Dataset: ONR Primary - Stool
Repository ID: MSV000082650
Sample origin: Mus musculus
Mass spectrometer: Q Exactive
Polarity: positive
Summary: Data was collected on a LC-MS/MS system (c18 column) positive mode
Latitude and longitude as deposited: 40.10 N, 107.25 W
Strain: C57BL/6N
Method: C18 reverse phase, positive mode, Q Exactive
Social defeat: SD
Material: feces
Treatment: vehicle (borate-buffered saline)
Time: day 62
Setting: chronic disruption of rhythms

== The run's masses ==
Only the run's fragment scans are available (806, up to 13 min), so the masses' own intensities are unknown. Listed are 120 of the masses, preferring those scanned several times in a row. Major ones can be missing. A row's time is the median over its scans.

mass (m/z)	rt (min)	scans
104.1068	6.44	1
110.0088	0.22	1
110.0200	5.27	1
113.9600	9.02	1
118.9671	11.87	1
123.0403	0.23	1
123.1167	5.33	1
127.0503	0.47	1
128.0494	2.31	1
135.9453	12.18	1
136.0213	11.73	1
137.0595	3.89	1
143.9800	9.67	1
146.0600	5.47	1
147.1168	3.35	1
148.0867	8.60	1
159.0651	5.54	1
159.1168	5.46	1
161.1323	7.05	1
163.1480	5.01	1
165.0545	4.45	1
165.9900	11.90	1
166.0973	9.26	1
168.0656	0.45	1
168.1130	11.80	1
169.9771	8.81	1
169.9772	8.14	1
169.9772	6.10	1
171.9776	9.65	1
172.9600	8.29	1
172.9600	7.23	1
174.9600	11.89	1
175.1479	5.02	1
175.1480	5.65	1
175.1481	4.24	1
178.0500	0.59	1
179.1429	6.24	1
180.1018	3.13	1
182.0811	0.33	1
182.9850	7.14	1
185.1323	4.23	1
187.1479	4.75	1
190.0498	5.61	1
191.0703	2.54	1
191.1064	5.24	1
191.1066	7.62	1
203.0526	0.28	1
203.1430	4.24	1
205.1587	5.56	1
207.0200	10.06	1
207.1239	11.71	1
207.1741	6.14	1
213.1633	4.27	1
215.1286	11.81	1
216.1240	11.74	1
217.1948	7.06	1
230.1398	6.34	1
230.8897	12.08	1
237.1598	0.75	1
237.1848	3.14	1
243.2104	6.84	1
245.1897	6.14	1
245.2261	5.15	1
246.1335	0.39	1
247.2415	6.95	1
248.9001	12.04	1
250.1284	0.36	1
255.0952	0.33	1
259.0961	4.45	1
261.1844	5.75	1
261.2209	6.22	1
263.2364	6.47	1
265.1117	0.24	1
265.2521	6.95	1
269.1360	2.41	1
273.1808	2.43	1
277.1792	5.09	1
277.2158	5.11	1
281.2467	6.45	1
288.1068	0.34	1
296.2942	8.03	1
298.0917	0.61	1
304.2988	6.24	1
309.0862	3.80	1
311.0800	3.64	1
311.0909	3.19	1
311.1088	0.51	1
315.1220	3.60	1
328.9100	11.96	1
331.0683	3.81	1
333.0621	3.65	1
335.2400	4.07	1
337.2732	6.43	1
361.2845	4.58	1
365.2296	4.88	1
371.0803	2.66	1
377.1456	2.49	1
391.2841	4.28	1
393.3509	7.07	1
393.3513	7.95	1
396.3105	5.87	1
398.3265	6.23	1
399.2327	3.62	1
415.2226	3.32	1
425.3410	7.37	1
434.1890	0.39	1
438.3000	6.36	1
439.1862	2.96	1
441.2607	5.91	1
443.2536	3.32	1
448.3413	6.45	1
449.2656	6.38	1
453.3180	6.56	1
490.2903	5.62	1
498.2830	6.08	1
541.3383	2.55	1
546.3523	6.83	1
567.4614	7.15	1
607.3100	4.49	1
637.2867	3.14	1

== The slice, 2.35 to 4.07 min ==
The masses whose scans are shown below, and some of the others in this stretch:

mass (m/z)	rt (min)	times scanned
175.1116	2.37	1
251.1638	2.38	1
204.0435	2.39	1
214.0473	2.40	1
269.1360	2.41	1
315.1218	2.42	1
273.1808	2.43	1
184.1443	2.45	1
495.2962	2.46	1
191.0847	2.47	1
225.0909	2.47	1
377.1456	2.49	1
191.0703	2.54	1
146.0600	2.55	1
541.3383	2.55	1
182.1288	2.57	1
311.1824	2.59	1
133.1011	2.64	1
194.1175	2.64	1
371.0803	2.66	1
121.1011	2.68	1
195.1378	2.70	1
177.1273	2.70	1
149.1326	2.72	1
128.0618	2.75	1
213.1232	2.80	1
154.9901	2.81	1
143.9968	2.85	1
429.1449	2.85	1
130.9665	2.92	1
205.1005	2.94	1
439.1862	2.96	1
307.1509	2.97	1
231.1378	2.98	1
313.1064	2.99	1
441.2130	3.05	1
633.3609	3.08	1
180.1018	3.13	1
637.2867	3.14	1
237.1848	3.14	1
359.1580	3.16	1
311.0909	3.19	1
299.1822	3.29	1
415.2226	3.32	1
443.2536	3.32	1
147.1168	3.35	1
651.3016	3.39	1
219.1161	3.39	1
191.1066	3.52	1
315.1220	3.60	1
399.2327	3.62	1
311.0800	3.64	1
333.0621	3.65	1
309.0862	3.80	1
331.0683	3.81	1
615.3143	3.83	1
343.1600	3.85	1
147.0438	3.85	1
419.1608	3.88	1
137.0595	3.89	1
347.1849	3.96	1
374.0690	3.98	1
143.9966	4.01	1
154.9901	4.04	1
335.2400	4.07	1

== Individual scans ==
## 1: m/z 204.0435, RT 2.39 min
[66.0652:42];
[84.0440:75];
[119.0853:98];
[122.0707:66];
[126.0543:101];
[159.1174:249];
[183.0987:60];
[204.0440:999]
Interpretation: Low-mass fragments fit 122.0707 C6H8N3+, 84.0440 C4H6NO+. Commonly read as 84.0440 (glutamate or glutamine fragment), though other structures fit. Formula: undetermined. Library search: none.

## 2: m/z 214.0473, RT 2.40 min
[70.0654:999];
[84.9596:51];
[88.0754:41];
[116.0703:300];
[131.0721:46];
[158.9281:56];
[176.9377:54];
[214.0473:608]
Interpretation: Ion formula probably C10H9NNaO3+. Another ion of the same compound would help confirm this.

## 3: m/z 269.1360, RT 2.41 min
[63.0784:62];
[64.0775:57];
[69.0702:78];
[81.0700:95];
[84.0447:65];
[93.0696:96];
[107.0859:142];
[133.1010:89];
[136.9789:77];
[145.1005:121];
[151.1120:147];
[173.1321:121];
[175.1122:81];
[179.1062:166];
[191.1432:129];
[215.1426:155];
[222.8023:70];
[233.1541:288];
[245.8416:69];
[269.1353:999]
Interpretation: Ion formula probably C12H22NaO5+. Another ion of the same compound would help confirm this.

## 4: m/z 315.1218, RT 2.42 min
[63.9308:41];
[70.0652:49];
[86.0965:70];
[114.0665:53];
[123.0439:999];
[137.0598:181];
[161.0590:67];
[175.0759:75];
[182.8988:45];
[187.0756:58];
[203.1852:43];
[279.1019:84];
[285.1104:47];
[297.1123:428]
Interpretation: C18H19O5+; most likely C18H18O5 as [M+H]+. No structure assigned.
Peaks:
123.0439 C7H7O2+ loss of C11H12O3
137.0598 C8H9O2+ loss of C10H10O3
161.0590 C10H9O2+ loss of C8H10O3
175.0759 C11H11O2+ loss of C7H8O3
187.0756 C12H11O2+ loss of C6H8O3
279.1019 C18H15O3+ loss of 2 H2O
297.1123 C18H17O4+ loss of H2O

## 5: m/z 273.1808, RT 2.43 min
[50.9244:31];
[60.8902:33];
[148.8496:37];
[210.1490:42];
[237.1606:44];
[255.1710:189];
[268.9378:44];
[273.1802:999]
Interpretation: Ion formula probably C13H25N2O4+.
Ranked candidates for C13H24N2O4 [M+H]+:
1,3-bis(2-hydroxybutyl)-5,5-dimethylimidazolidine-2,4-dione, CCC(O)CN1C(=O)N(CC(O)CC)C(C)(C)C1=O 20%
CCCN=C1NC2C(CC(C(C)(C)O)C(O)C2O)O1 9%
CCCCCC1(C)C(=O)N(CCO)C(=O)N1CCO 3%
none of these 68%
Peaks:
210.1490 C12H20NO2+ loss of CH5NO2
237.1606 C13H21N2O2+ loss of 2 H2O
255.1710 C13H23N2O3+ loss of H2O
273.1802 C13H25N2O4+ (precursor)

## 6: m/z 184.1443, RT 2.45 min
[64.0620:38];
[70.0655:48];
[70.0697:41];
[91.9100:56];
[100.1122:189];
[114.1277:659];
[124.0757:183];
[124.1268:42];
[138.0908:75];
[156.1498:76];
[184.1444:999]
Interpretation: C9H18N3O+; most likely C9H17N3O as [M+H]+. No structure assigned. Class: Carboxylic acids and derivatives.
Ranked candidates for C9H17N3O [M+H]+:
CCCCCC1C(=O)N=C(N)N1C (in silico) 16%
none of these 84%
Peaks:
70.0655 C4H8N+ loss of C5H10N2O
100.1122 C6H14N+ loss of C3H4N2O
114.1277 C7H16N+ loss of C2H2N2O
124.0757 C7H10NO+ loss of C2H8N2
138.0908 C8H12NO+ loss of CH6N2
156.1498 C8H18N3+ loss of CO
184.1444 C9H18N3O+ (precursor)

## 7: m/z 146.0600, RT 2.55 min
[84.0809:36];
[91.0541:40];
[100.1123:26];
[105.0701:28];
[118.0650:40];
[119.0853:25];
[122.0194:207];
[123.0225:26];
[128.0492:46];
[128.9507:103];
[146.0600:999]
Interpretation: Ion formula probably C9H8NO+.

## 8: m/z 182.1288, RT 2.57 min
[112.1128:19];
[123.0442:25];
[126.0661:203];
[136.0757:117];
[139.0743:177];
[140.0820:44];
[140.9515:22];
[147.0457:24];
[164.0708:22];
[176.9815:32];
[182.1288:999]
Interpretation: C9H16N3O+; most likely C9H15N3O as [M+H]+. No structure assigned.
Peaks:
112.1128 C7H14N+ loss of C2H2N2O
126.0661 C5H8N3O+ loss of C4H8
136.0757 C8H10NO+ loss of CH6N2
139.0743 C6H9N3O+•
140.0820 C6H10N3O+ loss of C3H6
182.1288 C9H16N3O+ (precursor)

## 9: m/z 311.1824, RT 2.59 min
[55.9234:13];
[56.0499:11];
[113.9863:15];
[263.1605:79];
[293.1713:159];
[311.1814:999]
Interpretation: Ion formula probably C15H28NaO5+.
Peaks:
293.1713 C15H26NaO4+ loss of H2O
311.1814 C15H28NaO5+ (precursor)

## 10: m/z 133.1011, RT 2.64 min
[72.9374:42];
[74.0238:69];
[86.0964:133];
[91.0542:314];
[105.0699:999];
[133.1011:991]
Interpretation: Losses from the precursor: C2H4 to 105.0699, C3H6 to 91.0542. Low-mass fragments fit 105.0699 C8H9+, 91.0542 C7H7+. Commonly read as 91.0542 (benzyl or tropylium), though other structures fit. Formula: undetermined. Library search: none.

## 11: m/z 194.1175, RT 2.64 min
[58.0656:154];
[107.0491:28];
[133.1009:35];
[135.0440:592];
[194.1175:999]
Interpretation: [M]+ of C11H16NO2; best candidate, uncertain: (4-carboxyphenyl)methyl-trimethylazanium, C[N+](C)(C)Cc1ccc(C(=O)O)cc1.
Ranked candidates for C11H16NO2 [M]+:
(4-carboxyphenyl)methyl-trimethylazanium, C[N+](C)(C)Cc1ccc(C(=O)O)cc1 57%
(3-carboxyphenyl)methyl-trimethylazanium, C[N+](C)(C)Cc1cccc(C(=O)O)c1 6%
none of these 37%
Peaks:
58.0656 C3H8N+ loss of C8H8O2
107.0491 C7H7O+ loss of C4H9NO
133.1009 C10H13+ loss of CH3NO2
135.0440 C8H7O2+ loss of C3H9N
194.1175 C11H16NO2+ (precursor)

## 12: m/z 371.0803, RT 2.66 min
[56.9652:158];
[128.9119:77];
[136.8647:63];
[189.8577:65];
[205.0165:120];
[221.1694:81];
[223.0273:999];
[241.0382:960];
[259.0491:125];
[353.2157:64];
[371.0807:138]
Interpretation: Likely metal adduct ion.

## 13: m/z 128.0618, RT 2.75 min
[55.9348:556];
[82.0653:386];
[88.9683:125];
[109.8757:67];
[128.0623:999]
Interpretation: Likely inorganic or metal-containing ion. This scan alone may not settle the call.

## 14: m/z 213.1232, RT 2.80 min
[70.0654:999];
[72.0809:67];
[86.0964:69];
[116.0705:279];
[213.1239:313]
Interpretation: Tentatively Pro-Pro, O=C(O)C1CCCN1C(=O)C1CCCN1 or a related isomer (C10H16N2O3, [M+H]+). Class: Carboxylic acids and derivatives.
Peaks:
70.0654 C4H8N+ loss of C6H9NO3
72.0809 C4H10N+ loss of C6H7NO3
86.0964 C5H12N+ loss of C5H5NO3
116.0705 C5H10NO2+ loss of C5H7NO
213.1239 C10H17N2O3+ (precursor)

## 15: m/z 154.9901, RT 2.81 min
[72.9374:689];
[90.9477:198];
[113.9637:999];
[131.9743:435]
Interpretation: Likely inorganic or metal-containing ion.

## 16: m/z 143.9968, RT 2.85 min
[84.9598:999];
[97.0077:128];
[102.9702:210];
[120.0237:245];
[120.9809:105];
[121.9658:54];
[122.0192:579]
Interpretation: Likely inorganic or metal-containing ion. This scan alone may not settle the call.

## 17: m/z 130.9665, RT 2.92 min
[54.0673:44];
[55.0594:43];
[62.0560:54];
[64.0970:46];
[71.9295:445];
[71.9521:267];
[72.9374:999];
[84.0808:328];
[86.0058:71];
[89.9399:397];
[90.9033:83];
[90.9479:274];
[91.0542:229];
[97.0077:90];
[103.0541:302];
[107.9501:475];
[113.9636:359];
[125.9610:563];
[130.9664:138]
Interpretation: Likely inorganic or metal-containing ion.

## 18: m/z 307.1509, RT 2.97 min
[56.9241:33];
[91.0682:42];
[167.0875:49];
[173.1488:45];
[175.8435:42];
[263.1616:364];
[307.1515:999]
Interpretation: Ion formula probably C15H24NaO5+.
Peaks:
263.1616 C14H24NaO3+ loss of CO2
307.1515 C15H24NaO5+ (precursor)

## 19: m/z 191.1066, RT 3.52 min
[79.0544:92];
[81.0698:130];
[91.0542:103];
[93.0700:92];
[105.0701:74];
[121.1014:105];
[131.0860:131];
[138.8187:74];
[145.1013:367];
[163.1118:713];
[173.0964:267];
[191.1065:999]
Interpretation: [M+H]+ of C12H14O2; best candidate, uncertain: Ligustilide, CCCC=C1OC(=O)C2=C1CCC=C2.
Ranked candidates for C12H14O2 [M+H]+:
Ligustilide, CCCC=C1OC(=O)C2=C1CCC=C2 61%
none of these 39%
Peaks:
79.0544 C6H7+ loss of C6H8O2
81.0698 C6H9+ loss of C6H6O2
91.0542 C7H7+ loss of C5H8O2
93.0700 C7H9+ loss of C5H6O2
105.0701 C8H9+ loss of C4H6O2
121.1014 C9H13+ loss of C3H2O2
131.0860 C10H11+ loss of C2H4O2
145.1013 C11H13+ loss of CH2O2
163.1118 C11H15O+ loss of CO
173.0964 C12H13O+ loss of H2O
191.1065 C12H15O2+ (precursor)

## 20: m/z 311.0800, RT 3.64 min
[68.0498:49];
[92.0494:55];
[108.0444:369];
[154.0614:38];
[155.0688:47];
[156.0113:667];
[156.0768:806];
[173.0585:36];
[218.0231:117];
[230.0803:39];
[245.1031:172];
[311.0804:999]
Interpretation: [M+H]+, C12H14N4O4S, COc1cc(NS(=O)(=O)c2ccc(N)cc2)nc(OC)n1, Sulfadimethoxine [level 2]. Belongs to Benzene and substituted derivatives.
Peaks:
92.0494 C6H6N+ (*c1ccc(N)cc1)
108.0444 C6H6NO+
154.0614 C6H8N3O2+ (*Nc1cc(OC)nc(OC)n1)
156.0113 C6H6NO2S+ (*S(=O)(=O)c1ccc(N)cc1)
156.0768 C6H10N3O2+ (*Nc1cc(OC)nc(OC)n1)
218.0231 C6H8N3O4S+ (*S(=O)(=O)Nc1cc(OC)nc(OC)n1)
245.1031 C12H13N4O2+ loss of H2O2S
311.0804 C12H15N4O4S+ (precursor)

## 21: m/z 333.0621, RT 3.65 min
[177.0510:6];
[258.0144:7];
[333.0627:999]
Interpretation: Comes out with scan 20, and the two masses fit one molecule, C12H14N4O4S, as [M+H]+ there and [M+Na]+ here. So this ion is probably C12H14N4NaO4S+.

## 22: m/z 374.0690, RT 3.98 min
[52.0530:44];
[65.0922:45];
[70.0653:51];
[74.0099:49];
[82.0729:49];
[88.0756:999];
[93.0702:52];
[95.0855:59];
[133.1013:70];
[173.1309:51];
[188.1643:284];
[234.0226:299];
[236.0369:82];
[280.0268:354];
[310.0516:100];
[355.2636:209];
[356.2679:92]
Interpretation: Candidate ion formulas, none certain: C18H16NO6S+, score 0.65; C21H13ClN3O2+, score 0.34. If right, neutral C18H15NO6S, [M+H]+. If C18H16NO6S+: fragments: 280.0268 C12H10NO5S+, 236.0369 C11H10NO3S+, 234.0226 C11H8NO3S+, 93.0702 C7H9+, 70.0653 C4H8N+. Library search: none.

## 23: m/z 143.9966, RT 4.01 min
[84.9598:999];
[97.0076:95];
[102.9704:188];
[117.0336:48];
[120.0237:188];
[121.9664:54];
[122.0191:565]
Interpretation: Likely inorganic or metal-containing ion. This scan alone may not settle the call.

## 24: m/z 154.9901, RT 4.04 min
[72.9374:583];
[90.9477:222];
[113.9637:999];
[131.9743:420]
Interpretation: Likely inorganic or metal-containing ion.

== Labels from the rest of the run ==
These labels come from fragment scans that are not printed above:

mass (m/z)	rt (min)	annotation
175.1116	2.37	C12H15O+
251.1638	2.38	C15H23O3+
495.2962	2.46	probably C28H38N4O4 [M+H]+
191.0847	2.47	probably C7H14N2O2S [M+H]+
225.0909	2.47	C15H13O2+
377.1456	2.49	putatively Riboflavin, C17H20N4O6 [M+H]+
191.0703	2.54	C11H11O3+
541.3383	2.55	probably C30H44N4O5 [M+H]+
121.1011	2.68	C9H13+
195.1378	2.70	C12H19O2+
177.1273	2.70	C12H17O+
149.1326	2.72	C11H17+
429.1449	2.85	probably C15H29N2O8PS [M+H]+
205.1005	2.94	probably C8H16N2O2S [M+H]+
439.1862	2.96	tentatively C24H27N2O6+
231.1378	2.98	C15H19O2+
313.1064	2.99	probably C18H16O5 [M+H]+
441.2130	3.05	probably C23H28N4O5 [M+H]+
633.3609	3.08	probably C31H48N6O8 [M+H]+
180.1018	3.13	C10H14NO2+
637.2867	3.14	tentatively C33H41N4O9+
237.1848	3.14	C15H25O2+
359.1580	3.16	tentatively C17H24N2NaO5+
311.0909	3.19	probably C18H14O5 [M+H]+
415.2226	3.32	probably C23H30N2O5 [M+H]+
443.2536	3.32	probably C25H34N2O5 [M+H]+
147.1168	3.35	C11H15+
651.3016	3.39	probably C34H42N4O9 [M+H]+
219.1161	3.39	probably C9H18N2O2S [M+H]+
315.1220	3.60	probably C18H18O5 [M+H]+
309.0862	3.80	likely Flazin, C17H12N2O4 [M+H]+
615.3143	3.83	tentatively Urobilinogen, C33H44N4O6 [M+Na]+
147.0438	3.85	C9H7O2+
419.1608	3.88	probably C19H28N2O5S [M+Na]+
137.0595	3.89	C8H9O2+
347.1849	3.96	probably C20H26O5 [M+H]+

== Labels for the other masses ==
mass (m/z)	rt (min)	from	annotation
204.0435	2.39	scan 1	not assigned
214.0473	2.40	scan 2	tentatively C10H9NNaO3+
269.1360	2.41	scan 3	tentatively C12H22NaO5+
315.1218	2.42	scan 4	probably C18H18O5 [M+H]+
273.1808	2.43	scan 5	tentatively C13H25N2O4+
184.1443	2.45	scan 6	probably C9H17N3O [M+H]+
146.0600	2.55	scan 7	tentatively C9H8NO+
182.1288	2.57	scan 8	probably C9H15N3O [M+H]+
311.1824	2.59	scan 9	tentatively C15H28NaO5+
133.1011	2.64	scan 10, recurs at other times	not assigned (perhaps background, or a peak's tail)
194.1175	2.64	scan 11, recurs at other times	tentatively (4-carboxyphenyl)methyl-trimethylazanium, C11H16NO2 [M]+, usually a lab contaminant (perhaps background, or a peak's tail)
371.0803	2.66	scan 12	probably a metal adduct ion
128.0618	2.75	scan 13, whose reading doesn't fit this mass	not assigned
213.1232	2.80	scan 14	tentatively Pro-Pro or an isomer, C10H16N2O3 [M+H]+
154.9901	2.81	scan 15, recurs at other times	probably an inorganic or metal-containing ion (perhaps background, or a peak's tail)
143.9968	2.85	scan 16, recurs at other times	probably an inorganic or metal-containing ion (perhaps background, or a peak's tail)
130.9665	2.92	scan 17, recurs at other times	probably an inorganic or metal-containing ion (perhaps background, or a peak's tail)
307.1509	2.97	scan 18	tentatively C15H24NaO5+
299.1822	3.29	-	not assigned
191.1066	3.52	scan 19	tentatively Ligustilide, C12H14O2 [M+H]+
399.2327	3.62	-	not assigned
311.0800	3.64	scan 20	putatively Sulfadimethoxine, C12H14N4O4S [M+H]+, often an added standard
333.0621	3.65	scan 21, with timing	probably [M+Na]+ of the molecule that gives 311.0800 (putatively Sulfadimethoxine), often an added standard
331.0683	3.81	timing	probably [M+Na]+ of the molecule that gives 309.0862 (likely Flazin)
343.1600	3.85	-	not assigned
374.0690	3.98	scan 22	not assigned
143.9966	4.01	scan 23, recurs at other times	probably an inorganic or metal-containing ion (perhaps background, or a peak's tail)
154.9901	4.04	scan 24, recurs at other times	probably an inorganic or metal-containing ion (perhaps background, or a peak's tail)
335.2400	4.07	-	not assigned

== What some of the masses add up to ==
- At 3.64 min, 2 masses probably come from one molecule, putatively Sulfadimethoxine (C12H14N4O4S), often an added standard: 311.0800 [M+H]+ and 333.0621 [M+Na]+.
- At 3.80 min, 2 masses probably come from one molecule, likely Flazin (C17H12N2O4): 309.0862 [M+H]+ and 331.0683 [M+Na]+.